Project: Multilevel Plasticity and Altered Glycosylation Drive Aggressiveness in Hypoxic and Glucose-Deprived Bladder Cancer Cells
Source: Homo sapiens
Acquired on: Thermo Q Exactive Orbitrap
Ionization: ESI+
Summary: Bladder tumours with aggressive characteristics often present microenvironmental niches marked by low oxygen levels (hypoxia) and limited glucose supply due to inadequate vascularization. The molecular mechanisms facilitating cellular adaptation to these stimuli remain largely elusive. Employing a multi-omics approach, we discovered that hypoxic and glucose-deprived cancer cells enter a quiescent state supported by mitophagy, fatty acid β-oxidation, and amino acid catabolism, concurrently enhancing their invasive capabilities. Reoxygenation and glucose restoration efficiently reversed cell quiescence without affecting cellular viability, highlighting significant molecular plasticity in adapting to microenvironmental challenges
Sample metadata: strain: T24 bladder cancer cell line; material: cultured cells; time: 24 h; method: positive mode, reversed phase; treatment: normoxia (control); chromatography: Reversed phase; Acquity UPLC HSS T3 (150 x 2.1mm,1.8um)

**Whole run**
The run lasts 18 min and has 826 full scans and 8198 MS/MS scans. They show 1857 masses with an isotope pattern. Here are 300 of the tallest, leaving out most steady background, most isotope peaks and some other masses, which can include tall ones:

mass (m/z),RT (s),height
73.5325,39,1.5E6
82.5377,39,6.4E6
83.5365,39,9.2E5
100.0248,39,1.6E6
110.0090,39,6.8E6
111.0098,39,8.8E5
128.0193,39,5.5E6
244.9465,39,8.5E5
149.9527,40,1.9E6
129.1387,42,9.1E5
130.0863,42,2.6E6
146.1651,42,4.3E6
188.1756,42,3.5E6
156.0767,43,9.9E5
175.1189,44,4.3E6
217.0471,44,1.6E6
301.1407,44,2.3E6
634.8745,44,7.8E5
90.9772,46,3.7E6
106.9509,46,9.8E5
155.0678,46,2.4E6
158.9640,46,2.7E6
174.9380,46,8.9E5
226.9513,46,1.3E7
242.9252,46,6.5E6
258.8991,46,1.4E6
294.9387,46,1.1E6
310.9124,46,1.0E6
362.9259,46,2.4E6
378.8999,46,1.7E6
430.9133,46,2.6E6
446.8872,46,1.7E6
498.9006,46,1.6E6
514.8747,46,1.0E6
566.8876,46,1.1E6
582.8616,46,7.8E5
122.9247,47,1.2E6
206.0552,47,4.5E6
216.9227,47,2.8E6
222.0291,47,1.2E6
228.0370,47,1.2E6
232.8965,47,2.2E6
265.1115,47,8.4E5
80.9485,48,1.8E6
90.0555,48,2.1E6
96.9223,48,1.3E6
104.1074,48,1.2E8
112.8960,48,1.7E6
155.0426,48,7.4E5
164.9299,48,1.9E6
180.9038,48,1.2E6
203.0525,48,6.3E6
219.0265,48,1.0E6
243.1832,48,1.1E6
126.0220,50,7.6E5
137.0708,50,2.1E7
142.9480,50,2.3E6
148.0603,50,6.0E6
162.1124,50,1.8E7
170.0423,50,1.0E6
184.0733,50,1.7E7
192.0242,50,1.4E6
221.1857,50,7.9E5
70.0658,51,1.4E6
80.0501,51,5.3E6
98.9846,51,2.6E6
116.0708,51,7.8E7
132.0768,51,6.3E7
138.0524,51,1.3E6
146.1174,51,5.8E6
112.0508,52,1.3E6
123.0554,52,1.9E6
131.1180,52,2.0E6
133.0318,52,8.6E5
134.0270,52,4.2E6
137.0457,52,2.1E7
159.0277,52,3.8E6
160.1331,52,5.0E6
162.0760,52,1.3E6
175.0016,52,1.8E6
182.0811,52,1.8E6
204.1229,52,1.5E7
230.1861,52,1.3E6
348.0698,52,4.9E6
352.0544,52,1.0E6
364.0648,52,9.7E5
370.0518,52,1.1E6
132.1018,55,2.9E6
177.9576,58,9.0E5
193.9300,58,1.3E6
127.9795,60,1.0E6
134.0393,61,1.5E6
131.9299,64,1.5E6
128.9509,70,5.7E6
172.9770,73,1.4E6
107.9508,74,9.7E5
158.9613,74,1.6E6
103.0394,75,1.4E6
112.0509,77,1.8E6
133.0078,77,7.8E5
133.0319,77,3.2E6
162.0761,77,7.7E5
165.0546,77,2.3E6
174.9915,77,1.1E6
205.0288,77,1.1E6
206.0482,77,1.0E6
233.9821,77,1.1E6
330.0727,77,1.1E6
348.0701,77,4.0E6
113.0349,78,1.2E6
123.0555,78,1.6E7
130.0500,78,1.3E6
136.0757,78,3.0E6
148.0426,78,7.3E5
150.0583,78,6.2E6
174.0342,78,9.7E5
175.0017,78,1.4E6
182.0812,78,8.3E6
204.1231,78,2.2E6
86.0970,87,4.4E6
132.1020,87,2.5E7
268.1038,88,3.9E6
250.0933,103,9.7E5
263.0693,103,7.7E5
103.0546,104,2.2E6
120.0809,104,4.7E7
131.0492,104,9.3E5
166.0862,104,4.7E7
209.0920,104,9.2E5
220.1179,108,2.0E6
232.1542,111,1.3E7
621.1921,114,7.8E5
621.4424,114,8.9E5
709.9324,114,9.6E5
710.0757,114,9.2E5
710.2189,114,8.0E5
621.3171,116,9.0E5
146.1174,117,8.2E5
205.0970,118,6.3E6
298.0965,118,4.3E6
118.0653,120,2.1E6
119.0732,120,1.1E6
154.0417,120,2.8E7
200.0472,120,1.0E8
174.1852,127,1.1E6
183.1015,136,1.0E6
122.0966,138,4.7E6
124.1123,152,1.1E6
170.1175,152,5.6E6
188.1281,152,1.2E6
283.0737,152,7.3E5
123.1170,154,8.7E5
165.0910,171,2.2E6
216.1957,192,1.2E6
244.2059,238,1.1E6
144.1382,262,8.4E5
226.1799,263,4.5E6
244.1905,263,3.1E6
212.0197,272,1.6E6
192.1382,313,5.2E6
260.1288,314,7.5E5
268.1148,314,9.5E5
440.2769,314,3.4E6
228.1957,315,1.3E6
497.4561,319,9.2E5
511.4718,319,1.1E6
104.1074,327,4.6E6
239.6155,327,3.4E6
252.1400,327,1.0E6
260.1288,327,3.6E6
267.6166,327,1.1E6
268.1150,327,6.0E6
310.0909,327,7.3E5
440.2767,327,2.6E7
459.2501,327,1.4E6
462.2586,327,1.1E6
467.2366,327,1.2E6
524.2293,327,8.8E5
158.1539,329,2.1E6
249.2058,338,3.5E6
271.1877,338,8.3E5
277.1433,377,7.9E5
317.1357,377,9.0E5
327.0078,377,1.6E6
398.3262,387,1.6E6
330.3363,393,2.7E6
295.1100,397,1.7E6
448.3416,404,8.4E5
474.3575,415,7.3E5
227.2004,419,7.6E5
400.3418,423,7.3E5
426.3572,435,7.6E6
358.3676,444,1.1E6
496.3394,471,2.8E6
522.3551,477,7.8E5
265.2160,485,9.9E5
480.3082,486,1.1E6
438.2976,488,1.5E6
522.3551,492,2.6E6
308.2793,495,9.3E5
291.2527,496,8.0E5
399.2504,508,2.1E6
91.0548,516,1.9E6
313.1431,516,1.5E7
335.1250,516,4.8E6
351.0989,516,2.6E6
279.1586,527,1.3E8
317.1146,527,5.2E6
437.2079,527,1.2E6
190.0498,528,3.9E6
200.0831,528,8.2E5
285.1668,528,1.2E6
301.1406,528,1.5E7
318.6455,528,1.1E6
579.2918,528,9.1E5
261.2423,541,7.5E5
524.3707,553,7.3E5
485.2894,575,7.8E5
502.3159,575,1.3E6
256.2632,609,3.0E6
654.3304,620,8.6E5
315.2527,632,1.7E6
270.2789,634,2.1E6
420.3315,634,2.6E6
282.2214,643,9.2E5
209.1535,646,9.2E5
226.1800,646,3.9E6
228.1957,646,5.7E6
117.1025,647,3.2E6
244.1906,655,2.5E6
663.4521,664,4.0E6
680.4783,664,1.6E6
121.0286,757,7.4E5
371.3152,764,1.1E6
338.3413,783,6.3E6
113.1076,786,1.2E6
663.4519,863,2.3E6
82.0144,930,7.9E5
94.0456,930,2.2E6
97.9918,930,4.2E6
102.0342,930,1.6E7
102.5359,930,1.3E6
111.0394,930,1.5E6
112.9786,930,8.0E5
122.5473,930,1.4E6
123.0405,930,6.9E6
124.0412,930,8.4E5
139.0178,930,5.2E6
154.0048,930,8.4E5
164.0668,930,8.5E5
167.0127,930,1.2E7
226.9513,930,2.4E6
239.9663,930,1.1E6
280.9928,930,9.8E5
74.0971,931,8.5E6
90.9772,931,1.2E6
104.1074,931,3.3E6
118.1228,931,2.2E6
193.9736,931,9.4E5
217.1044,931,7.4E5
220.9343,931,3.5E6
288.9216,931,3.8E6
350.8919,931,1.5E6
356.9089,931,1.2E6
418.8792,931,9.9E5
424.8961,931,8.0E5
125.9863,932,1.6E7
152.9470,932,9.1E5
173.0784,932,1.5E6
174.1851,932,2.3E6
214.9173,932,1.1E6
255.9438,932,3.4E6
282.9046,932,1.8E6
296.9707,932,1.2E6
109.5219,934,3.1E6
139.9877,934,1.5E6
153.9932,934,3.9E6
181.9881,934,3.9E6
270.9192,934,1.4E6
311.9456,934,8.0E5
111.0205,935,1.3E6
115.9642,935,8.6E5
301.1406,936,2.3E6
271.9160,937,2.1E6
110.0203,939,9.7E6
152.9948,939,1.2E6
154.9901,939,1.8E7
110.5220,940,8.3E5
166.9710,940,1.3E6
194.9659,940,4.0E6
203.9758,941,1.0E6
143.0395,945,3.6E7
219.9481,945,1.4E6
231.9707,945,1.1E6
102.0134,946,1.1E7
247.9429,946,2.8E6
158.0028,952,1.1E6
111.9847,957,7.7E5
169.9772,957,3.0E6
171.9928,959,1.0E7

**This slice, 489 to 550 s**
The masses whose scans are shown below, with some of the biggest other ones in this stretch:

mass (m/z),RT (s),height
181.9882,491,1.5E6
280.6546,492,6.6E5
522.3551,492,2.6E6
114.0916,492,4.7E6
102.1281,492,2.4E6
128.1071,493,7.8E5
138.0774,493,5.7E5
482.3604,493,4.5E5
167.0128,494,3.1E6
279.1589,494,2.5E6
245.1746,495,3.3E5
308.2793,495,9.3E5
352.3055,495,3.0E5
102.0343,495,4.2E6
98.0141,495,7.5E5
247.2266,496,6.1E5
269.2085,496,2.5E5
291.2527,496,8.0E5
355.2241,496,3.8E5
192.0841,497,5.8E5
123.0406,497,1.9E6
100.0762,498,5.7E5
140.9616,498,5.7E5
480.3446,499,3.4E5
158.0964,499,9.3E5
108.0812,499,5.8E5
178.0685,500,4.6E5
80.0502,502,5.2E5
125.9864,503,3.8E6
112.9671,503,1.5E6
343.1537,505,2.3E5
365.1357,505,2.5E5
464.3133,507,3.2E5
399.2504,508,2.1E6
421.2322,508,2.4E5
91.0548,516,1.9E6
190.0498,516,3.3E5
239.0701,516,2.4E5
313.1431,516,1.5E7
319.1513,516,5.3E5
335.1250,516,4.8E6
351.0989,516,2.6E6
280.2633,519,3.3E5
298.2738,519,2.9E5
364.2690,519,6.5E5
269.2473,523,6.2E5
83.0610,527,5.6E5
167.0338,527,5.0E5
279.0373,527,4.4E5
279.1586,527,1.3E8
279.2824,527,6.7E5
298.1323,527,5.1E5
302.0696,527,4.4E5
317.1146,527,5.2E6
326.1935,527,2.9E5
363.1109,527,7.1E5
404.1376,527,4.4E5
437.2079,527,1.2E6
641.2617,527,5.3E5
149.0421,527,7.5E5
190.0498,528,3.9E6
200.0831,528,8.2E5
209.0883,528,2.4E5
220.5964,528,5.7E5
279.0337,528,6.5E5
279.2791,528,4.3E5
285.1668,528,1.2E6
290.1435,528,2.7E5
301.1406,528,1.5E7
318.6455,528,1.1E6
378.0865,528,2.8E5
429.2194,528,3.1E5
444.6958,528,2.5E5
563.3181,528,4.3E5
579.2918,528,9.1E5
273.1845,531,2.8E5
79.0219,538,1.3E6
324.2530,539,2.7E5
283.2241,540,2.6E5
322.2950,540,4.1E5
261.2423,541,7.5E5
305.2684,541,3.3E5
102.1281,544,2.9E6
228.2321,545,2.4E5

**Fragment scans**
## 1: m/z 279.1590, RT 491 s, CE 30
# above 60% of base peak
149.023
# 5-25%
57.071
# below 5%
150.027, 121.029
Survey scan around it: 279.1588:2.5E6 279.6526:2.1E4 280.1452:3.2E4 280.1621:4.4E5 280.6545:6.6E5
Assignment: Tentatively Dibutyl phthalate, CCCCOC(=O)c1ccccc1C(=O)OCCCC or a related isomer (C16H22O4, [M+H]+). Confidence 0.68. Likely class: Benzene and substituted derivatives.
Fragment ions: m/z 149.023 C8H5O3+ (C8H18O lost); m/z 57.071 C4H9+

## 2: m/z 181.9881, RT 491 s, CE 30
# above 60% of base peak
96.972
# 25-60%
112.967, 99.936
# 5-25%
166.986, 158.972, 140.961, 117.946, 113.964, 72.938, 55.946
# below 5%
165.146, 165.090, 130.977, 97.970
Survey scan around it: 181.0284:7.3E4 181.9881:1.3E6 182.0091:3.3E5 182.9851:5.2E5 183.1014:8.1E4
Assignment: Reads as inorganic or metal-containing ion. Confidence 0.80.

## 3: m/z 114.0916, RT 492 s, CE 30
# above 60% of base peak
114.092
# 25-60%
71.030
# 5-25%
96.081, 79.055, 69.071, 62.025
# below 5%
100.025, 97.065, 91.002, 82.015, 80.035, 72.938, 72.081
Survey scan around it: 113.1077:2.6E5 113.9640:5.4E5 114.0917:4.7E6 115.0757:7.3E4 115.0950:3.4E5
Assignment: Ion formula C6H12NO+; adduct and structure open.

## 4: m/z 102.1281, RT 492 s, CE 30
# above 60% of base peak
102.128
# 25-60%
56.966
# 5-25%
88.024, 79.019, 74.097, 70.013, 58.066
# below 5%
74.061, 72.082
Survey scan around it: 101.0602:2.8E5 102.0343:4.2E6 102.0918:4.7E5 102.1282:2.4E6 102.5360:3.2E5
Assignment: Tentative composition C6H16N+. The call may need more than this one scan. The spectrum may be mixed.

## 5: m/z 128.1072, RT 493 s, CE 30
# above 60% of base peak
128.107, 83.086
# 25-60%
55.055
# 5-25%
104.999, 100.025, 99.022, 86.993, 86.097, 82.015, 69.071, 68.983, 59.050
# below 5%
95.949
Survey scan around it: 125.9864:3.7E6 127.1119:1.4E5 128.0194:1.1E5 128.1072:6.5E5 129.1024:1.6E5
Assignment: Tentative composition C7H14NO+. Confidence 0.86.
Fragment ions: m/z 128.107 C7H14NO+ precursor; m/z 86.097 C5H12N+ (C2H2O lost); m/z 83.086 C6H11+ (CH3NO lost); m/z 69.071 C5H9+ (C2H5NO lost); m/z 59.050 C3H7O+ (C4H7N lost); m/z 55.055 C4H7+ (C3H7NO lost)

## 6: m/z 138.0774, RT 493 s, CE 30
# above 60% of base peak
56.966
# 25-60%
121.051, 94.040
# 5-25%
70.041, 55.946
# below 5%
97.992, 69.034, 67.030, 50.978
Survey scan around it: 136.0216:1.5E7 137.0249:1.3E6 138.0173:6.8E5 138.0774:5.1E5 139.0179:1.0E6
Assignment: Ion formula C5H8N5+; adduct and structure open. The spectrum may be mixed.

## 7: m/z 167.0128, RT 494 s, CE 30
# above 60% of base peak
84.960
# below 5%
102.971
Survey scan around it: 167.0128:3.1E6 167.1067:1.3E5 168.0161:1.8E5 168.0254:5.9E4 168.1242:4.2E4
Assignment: Reads as inorganic or metal-containing ion. Confidence 0.80.

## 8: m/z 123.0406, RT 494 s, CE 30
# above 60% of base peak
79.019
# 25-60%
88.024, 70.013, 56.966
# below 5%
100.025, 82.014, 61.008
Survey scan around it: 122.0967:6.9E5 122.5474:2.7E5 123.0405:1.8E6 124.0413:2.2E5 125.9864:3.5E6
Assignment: Probably not a sample metabolite as such: magnesium adduct ion, MgC4H7N2O+. Confidence 0.75.

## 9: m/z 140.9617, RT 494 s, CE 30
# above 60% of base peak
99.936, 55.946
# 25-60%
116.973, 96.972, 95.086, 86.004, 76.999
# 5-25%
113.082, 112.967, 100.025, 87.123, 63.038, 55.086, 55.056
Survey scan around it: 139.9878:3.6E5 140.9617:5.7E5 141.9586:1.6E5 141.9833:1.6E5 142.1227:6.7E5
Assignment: Reads as inorganic or metal-containing ion. Confidence 0.80.

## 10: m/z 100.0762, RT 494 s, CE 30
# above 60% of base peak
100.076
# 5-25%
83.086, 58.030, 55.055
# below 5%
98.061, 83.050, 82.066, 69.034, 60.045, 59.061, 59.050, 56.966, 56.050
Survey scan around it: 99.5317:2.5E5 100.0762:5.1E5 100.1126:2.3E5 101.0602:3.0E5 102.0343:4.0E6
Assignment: Tentative composition C5H10NO+. Confidence 0.88. The spectrum may be mixed.
Fragment ions: m/z 100.076 C5H10NO+ precursor; m/z 83.050 C5H7O+ (NH3 lost); m/z 82.066 C5H8N+ (H2O lost); m/z 69.034 C4H5O+ (CH5N lost); m/z 60.045 C2H6NO+ (C3H4 lost); m/z 59.050 C3H7O+ (C2H3N lost); m/z 58.030 C2H4NO+ (C3H6 lost); m/z 56.050 C3H6N+ (C2H4O lost); m/z 55.055 C4H7+ (CH3NO lost)
Candidates for C5H9NO [M+H]+, with the chance of each: alpha-Valerolactam, CCCC1NC1=O 10%; none of these 90%

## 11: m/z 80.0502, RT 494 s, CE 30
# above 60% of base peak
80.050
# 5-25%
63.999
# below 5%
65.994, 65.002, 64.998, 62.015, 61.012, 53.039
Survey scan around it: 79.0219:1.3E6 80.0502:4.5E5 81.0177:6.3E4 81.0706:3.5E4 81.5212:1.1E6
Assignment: Losses from the precursor: HCN to 53.039. Small ions: 53.039 C4H5+. Formula: undetermined. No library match.

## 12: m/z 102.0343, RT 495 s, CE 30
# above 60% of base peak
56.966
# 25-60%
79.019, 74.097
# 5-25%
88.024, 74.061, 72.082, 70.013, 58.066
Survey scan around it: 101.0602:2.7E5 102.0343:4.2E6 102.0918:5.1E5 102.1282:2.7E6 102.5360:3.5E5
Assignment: Formula: undetermined. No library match.

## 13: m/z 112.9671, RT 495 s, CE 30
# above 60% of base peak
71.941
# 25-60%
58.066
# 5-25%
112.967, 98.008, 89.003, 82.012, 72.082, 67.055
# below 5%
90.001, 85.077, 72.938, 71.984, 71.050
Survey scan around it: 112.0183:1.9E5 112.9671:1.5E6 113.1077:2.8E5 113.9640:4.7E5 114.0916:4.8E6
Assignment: Formula: undetermined. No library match.

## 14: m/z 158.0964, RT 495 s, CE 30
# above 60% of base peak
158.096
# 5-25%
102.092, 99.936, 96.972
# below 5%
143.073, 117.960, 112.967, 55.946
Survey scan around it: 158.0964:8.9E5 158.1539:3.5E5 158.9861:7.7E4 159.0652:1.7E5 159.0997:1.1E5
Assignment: Tentative composition C11H12N+. Possibly formed in the source.

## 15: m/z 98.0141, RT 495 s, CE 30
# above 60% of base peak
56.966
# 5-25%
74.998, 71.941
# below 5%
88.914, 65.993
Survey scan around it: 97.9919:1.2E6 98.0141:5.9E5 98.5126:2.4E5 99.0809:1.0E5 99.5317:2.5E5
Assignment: Reads as inorganic or metal-containing ion. Confidence 0.80. The spectrum may be mixed.

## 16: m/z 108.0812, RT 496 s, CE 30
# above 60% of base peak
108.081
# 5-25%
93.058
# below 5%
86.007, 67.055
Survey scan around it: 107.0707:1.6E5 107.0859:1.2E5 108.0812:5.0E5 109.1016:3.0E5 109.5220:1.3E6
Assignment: Ion formula C7H10N+; adduct and structure open. A better scan would help confirm this. Confidence 0.98.
Fragment ions: m/z 108.081 C7H10N+ precursor; m/z 93.058 C6H7N+•; m/z 67.055 C5H7+ (C2H3N lost)

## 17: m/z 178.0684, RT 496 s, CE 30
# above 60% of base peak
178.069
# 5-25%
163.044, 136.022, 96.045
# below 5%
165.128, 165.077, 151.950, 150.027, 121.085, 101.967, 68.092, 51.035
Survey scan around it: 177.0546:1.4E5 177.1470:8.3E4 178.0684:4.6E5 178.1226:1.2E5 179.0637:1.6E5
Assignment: Ion formula C10H12NS+; adduct and structure open. A better scan would help confirm this.

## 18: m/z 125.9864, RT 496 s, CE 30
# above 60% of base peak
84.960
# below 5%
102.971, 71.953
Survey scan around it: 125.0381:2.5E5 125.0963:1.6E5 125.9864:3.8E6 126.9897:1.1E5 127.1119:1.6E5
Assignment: Reads as inorganic or metal-containing ion. Confidence 0.65.

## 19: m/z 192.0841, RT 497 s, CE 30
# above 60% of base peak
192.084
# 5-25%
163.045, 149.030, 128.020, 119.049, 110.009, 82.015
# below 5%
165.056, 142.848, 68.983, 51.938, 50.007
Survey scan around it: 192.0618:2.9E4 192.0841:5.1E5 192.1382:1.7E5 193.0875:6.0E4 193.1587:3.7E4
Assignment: Tentative composition C11H14NS+. The call may need more than this one scan.

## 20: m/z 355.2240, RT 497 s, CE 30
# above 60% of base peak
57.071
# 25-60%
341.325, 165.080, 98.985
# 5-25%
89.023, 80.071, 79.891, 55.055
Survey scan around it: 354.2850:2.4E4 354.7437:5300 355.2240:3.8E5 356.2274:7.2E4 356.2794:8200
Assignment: Small ions: 57.071 C4H9+, 55.055 C4H7+. Formula: undetermined. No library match.

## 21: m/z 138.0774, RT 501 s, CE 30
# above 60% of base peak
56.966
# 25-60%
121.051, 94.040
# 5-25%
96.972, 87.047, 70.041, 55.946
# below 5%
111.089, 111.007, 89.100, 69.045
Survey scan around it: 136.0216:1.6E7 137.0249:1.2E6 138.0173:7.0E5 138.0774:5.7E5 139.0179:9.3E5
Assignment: Ion formula C5H8N5+; adduct and structure open. The spectrum may be mixed.

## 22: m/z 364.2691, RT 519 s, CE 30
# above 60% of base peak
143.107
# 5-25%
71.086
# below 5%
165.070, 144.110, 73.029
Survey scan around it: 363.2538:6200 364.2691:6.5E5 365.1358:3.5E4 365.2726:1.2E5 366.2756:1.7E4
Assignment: Likely formula C18H34O6 ([M+NH4]+, ion C18H38NO6+). Confidence 0.88.
Fragment ions: m/z 143.107 C8H15O2+; m/z 71.086 C5H11+
Candidates for C18H34O6 [M+NH4]+, with the chance of each: CCC(CC)C(=O)OCCOCCOCCOC(=O)C(CC)CC 10%; CCC(C)(C)C(=O)OCCOCCOCCOC(=O)C(C)(C)CC 7%; none of these 83%

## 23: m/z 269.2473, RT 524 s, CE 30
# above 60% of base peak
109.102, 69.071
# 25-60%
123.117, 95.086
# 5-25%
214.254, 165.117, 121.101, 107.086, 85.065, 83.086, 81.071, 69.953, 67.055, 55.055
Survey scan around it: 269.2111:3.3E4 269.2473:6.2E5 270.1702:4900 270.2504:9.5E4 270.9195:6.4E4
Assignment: Ion formula C17H33O2+; adduct and structure open. Confidence 1.00.
Fragment ions: m/z 123.117 C9H15+ (C8H18O2 lost); m/z 121.101 C9H13+; m/z 109.102 C8H13+ (C9H20O2 lost); m/z 107.086 C8H11+; m/z 95.086 C7H11+ (C10H22O2 lost); m/z 85.065 C5H9O+ (C12H24O lost); m/z 83.086 C6H11+ (C11H22O2 lost); m/z 81.071 C6H9+ (C11H24O2 lost); m/z 69.071 C5H9+; m/z 67.055 C5H7+; m/z 55.055 C4H7+

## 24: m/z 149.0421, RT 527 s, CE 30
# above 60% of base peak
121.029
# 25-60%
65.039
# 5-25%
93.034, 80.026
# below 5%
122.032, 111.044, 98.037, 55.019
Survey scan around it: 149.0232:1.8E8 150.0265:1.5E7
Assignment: Small ions: 65.039 C5H5+. Formula: undetermined. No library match. The spectrum may be mixed.

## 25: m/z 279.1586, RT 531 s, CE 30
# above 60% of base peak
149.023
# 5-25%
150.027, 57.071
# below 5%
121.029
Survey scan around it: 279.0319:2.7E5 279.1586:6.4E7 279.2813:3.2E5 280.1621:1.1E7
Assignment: Tentatively Dibutyl phthalate, CCCCOC(=O)c1ccccc1C(=O)OCCCC or a related isomer (C16H22O4, [M+H]+). Confidence 0.68. Likely class: Benzene and substituted derivatives.
Fragment ions: m/z 149.023 C8H5O3+ (C8H18O lost); m/z 57.071 C4H9+

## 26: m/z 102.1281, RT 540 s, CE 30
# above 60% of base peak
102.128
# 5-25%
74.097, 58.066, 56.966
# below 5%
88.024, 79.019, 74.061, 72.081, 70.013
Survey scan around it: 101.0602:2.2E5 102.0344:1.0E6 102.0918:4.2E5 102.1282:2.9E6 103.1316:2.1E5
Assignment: Likely formula C6H15N ([M+H]+, ion C6H16N+). Confidence 0.80. Likely class: Organonitrogen compounds.
Fragment ions: m/z 102.128 C6H16N+ precursor; m/z 74.097 C4H12N+ (C2H4 lost); m/z 72.081 C4H10N+ (C2H6 lost); m/z 58.066 C3H8N+ (C3H8 lost)
Candidates for C6H15N [M+H]+, with the chance of each: Triethylamine, CCN(CC)CC 55%; none of these 45%

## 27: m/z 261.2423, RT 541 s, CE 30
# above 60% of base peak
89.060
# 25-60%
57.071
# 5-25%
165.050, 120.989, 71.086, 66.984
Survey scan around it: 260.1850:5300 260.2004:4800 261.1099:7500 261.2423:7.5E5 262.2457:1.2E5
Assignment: Likely formula C15H32O3 ([M+H]+, ion C15H33O3+). Confidence 0.92. Likely class: Organooxygen compounds.
Fragment ions: m/z 71.086 C5H11+ (C10H22O3 lost); m/z 57.071 C4H9+
Candidates for C15H32O3 [M+H]+, with the chance of each: 2-(2-undecoxyethoxy)ethanol, CCCCCCCCCCCOCCOCCO 46%; none of these 54%

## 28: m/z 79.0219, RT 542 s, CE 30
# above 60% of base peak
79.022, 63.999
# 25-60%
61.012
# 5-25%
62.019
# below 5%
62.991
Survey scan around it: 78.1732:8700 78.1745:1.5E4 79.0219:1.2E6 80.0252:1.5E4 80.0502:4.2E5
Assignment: Tentative composition C2H7OS+. Confidence 0.90.
Fragment ions: m/z 79.022 C2H7OS+ precursor; m/z 61.012 C2H5S+ (H2O lost)
Candidates for C2H6OS [M+H]+, with the chance of each: Dimethyl sulfoxide, C[S+](C)[O-] 41%; 2-Mercaptoethanol, OCCS 4%; none of these 55%

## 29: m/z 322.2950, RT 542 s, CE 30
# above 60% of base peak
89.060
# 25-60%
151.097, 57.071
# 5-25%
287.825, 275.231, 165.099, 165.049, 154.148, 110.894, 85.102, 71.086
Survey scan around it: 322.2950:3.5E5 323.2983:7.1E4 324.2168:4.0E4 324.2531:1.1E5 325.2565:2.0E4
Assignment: Likely formula C17H36O4 ([M+NH4]+, ion C17H40NO4+). This ion alone may not settle the call. Confidence 0.78.
Fragment ions: m/z 151.097 C6H15O4+ (C11H25N lost); m/z 85.102 C6H13+; m/z 71.086 C5H11+; m/z 57.071 C4H9+

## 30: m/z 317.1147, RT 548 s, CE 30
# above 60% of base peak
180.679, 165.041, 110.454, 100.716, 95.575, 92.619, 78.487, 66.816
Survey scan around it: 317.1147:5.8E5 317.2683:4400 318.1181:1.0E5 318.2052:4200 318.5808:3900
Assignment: This mass peaks at the same time as that of scan 25, and the two masses fit one molecule, C16H22O4, as [M+H]+ there and [M+K]+ here. So this ion is probably C16H22KO4+.

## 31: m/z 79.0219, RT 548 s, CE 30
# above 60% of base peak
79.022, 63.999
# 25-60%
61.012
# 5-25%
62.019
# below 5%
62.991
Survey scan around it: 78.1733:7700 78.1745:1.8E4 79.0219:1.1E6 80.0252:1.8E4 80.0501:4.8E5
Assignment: Tentative composition C2H7OS+. Confidence 0.90.
Fragment ions: m/z 79.022 C2H7OS+ precursor; m/z 62.991 CH3OS+ (CH4 lost); m/z 61.012 C2H5S+ (H2O lost)
Candidates for C2H6OS [M+H]+, with the chance of each: Dimethyl sulfoxide, C[S+](C)[O-] 41%; 2-Mercaptoethanol, OCCS 4%; none of these 55%

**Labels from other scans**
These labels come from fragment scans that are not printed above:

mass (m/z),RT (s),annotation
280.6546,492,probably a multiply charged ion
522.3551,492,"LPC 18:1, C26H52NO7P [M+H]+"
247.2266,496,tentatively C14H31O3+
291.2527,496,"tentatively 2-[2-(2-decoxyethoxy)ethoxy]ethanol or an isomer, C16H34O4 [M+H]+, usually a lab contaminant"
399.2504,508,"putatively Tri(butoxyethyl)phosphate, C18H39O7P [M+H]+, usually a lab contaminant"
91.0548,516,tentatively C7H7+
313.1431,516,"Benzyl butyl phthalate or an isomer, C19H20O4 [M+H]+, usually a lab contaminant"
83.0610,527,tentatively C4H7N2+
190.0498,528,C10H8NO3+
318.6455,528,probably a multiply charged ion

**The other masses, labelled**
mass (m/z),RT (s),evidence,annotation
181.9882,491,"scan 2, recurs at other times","probably an inorganic or metal-containing ion (perhaps background, or a peak's tail)"
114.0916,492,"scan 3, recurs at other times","probably C6H12NO+ (perhaps background, or a peak's tail)"
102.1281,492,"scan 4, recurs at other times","tentatively C6H16N+ (the spectrum may be mixed) (perhaps background, or a peak's tail)"
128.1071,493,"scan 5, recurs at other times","tentatively C7H14NO+ (perhaps background, or a peak's tail)"
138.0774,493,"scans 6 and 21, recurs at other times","probably C5H8N5+ (the spectrum may be mixed) (perhaps background, or a peak's tail)"
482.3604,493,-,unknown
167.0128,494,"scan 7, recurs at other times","probably an inorganic or metal-containing ion (perhaps background, or a peak's tail)"
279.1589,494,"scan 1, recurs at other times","tentatively Dibutyl phthalate or an isomer, C16H22O4 [M+H]+, usually a lab contaminant (perhaps background, or a peak's tail)"
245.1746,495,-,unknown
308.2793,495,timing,"probably [M+NH4]+ of the molecule that gives 291.2527 (tentatively 2-[2-(2-decoxyethoxy)ethoxy]ethanol or an isomer), usually a lab contaminant"
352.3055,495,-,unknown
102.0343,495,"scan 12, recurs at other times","unknown (perhaps background, or a peak's tail)"
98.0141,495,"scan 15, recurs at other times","probably an inorganic or metal-containing ion (perhaps background, or a peak's tail)"
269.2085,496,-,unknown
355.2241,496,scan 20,unknown
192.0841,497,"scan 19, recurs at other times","tentatively C11H14NS+ (perhaps background, or a peak's tail)"
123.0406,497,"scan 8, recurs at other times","probably a magnesium adduct ion (perhaps background, or a peak's tail)"
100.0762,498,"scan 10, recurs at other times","tentatively C5H10NO+ (the spectrum may be mixed) (perhaps background, or a peak's tail)"
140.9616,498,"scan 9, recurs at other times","probably an inorganic or metal-containing ion (perhaps background, or a peak's tail)"
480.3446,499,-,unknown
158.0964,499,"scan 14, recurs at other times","tentatively C11H12N+ (perhaps background, or a peak's tail)"
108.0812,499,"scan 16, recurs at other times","probably C7H10N+ (perhaps background, or a peak's tail)"
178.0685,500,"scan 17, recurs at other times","probably C10H12NS+ (perhaps background, or a peak's tail)"
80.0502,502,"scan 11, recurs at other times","unknown (perhaps background, or a peak's tail)"
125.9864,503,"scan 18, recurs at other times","probably an inorganic or metal-containing ion (perhaps background, or a peak's tail)"
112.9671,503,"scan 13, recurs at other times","unknown (perhaps background, or a peak's tail)"
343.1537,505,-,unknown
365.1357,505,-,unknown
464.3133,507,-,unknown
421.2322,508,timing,"probably [M+Na]+ of the molecule that gives 399.2504 (putatively Tri(butoxyethyl)phosphate), usually a lab contaminant"
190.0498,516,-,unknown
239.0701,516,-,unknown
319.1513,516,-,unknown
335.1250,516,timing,"probably [M+Na]+ of the molecule that gives 313.1431 (Benzyl butyl phthalate or an isomer), usually a lab contaminant"
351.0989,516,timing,"probably [M+K]+ of the molecule that gives 313.1431 (Benzyl butyl phthalate or an isomer), usually a lab contaminant"
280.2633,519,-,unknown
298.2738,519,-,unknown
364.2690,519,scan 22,probably C18H34O6 [M+NH4]+
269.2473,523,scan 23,C17H33O2+
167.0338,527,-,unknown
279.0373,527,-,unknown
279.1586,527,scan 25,"tentatively Dibutyl phthalate or an isomer, C16H22O4 [M+H]+, usually a lab contaminant"
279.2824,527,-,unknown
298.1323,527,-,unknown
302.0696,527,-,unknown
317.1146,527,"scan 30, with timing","probably [M+K]+ of the molecule that gives 279.1586 (tentatively Dibutyl phthalate or an isomer), usually a lab contaminant"
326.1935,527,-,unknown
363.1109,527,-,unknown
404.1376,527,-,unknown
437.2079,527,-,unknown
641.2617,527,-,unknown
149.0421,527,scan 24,unknown
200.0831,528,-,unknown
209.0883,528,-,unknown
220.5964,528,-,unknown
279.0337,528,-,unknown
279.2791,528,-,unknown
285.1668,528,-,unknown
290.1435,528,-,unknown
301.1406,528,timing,"probably [M+Na]+ of the molecule that gives 279.1586 (tentatively Dibutyl phthalate or an isomer), usually a lab contaminant"
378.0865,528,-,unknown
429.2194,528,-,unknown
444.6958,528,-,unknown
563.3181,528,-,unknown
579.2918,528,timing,"probably [2M+Na]+ of the molecule that gives 279.1586 (tentatively Dibutyl phthalate or an isomer), usually a lab contaminant"
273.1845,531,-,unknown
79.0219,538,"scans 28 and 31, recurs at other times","tentatively C2H7OS+ (perhaps background, or a peak's tail)"
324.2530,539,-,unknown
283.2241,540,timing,probably [M+Na]+ of the molecule that gives 261.2423 (C15H32O3)
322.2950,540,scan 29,probably C17H36O4 [M+NH4]+
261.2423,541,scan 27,probably C15H32O3 [M+H]+
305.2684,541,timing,probably [M+H]+ of the molecule that gives 322.2950 (C17H36O4)
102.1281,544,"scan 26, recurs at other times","probably C6H15N [M+H]+ (perhaps background, or a peak's tail)"
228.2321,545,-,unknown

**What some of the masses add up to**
- At 496 s, 2 masses probably come from one molecule, tentatively 2-[2-(2-decoxyethoxy)ethoxy]ethanol or an isomer (C16H34O4), usually a lab contaminant: 291.2527 [M+H]+ and 308.2793 [M+NH4]+.
- At 508 s, 2 masses probably come from one molecule, putatively Tri(butoxyethyl)phosphate (C18H39O7P), usually a lab contaminant: 399.2504 [M+H]+ and 421.2322 [M+Na]+.
- At 516 s, 3 masses probably come from one molecule, Benzyl butyl phthalate or an isomer (C19H20O4), usually a lab contaminant: 313.1431 [M+H]+, 335.1250 [M+Na]+ and 351.0989 [M+K]+.
- At 527 s, 4 masses probably come from one molecule, tentatively Dibutyl phthalate or an isomer (C16H22O4), usually a lab contaminant: 279.1586 [M+H]+, 301.1406 [M+Na]+, 317.1146 [M+K]+ and 579.2918 [2M+Na]+.
- At 540 s, 2 masses probably come from one molecule, C17H36O4: 322.2950 [M+NH4]+ and 305.2684 [M+H]+.
- At 541 s, 2 masses probably come from one molecule, C15H32O3: 261.2423 [M+H]+ and 283.2241 [M+Na]+.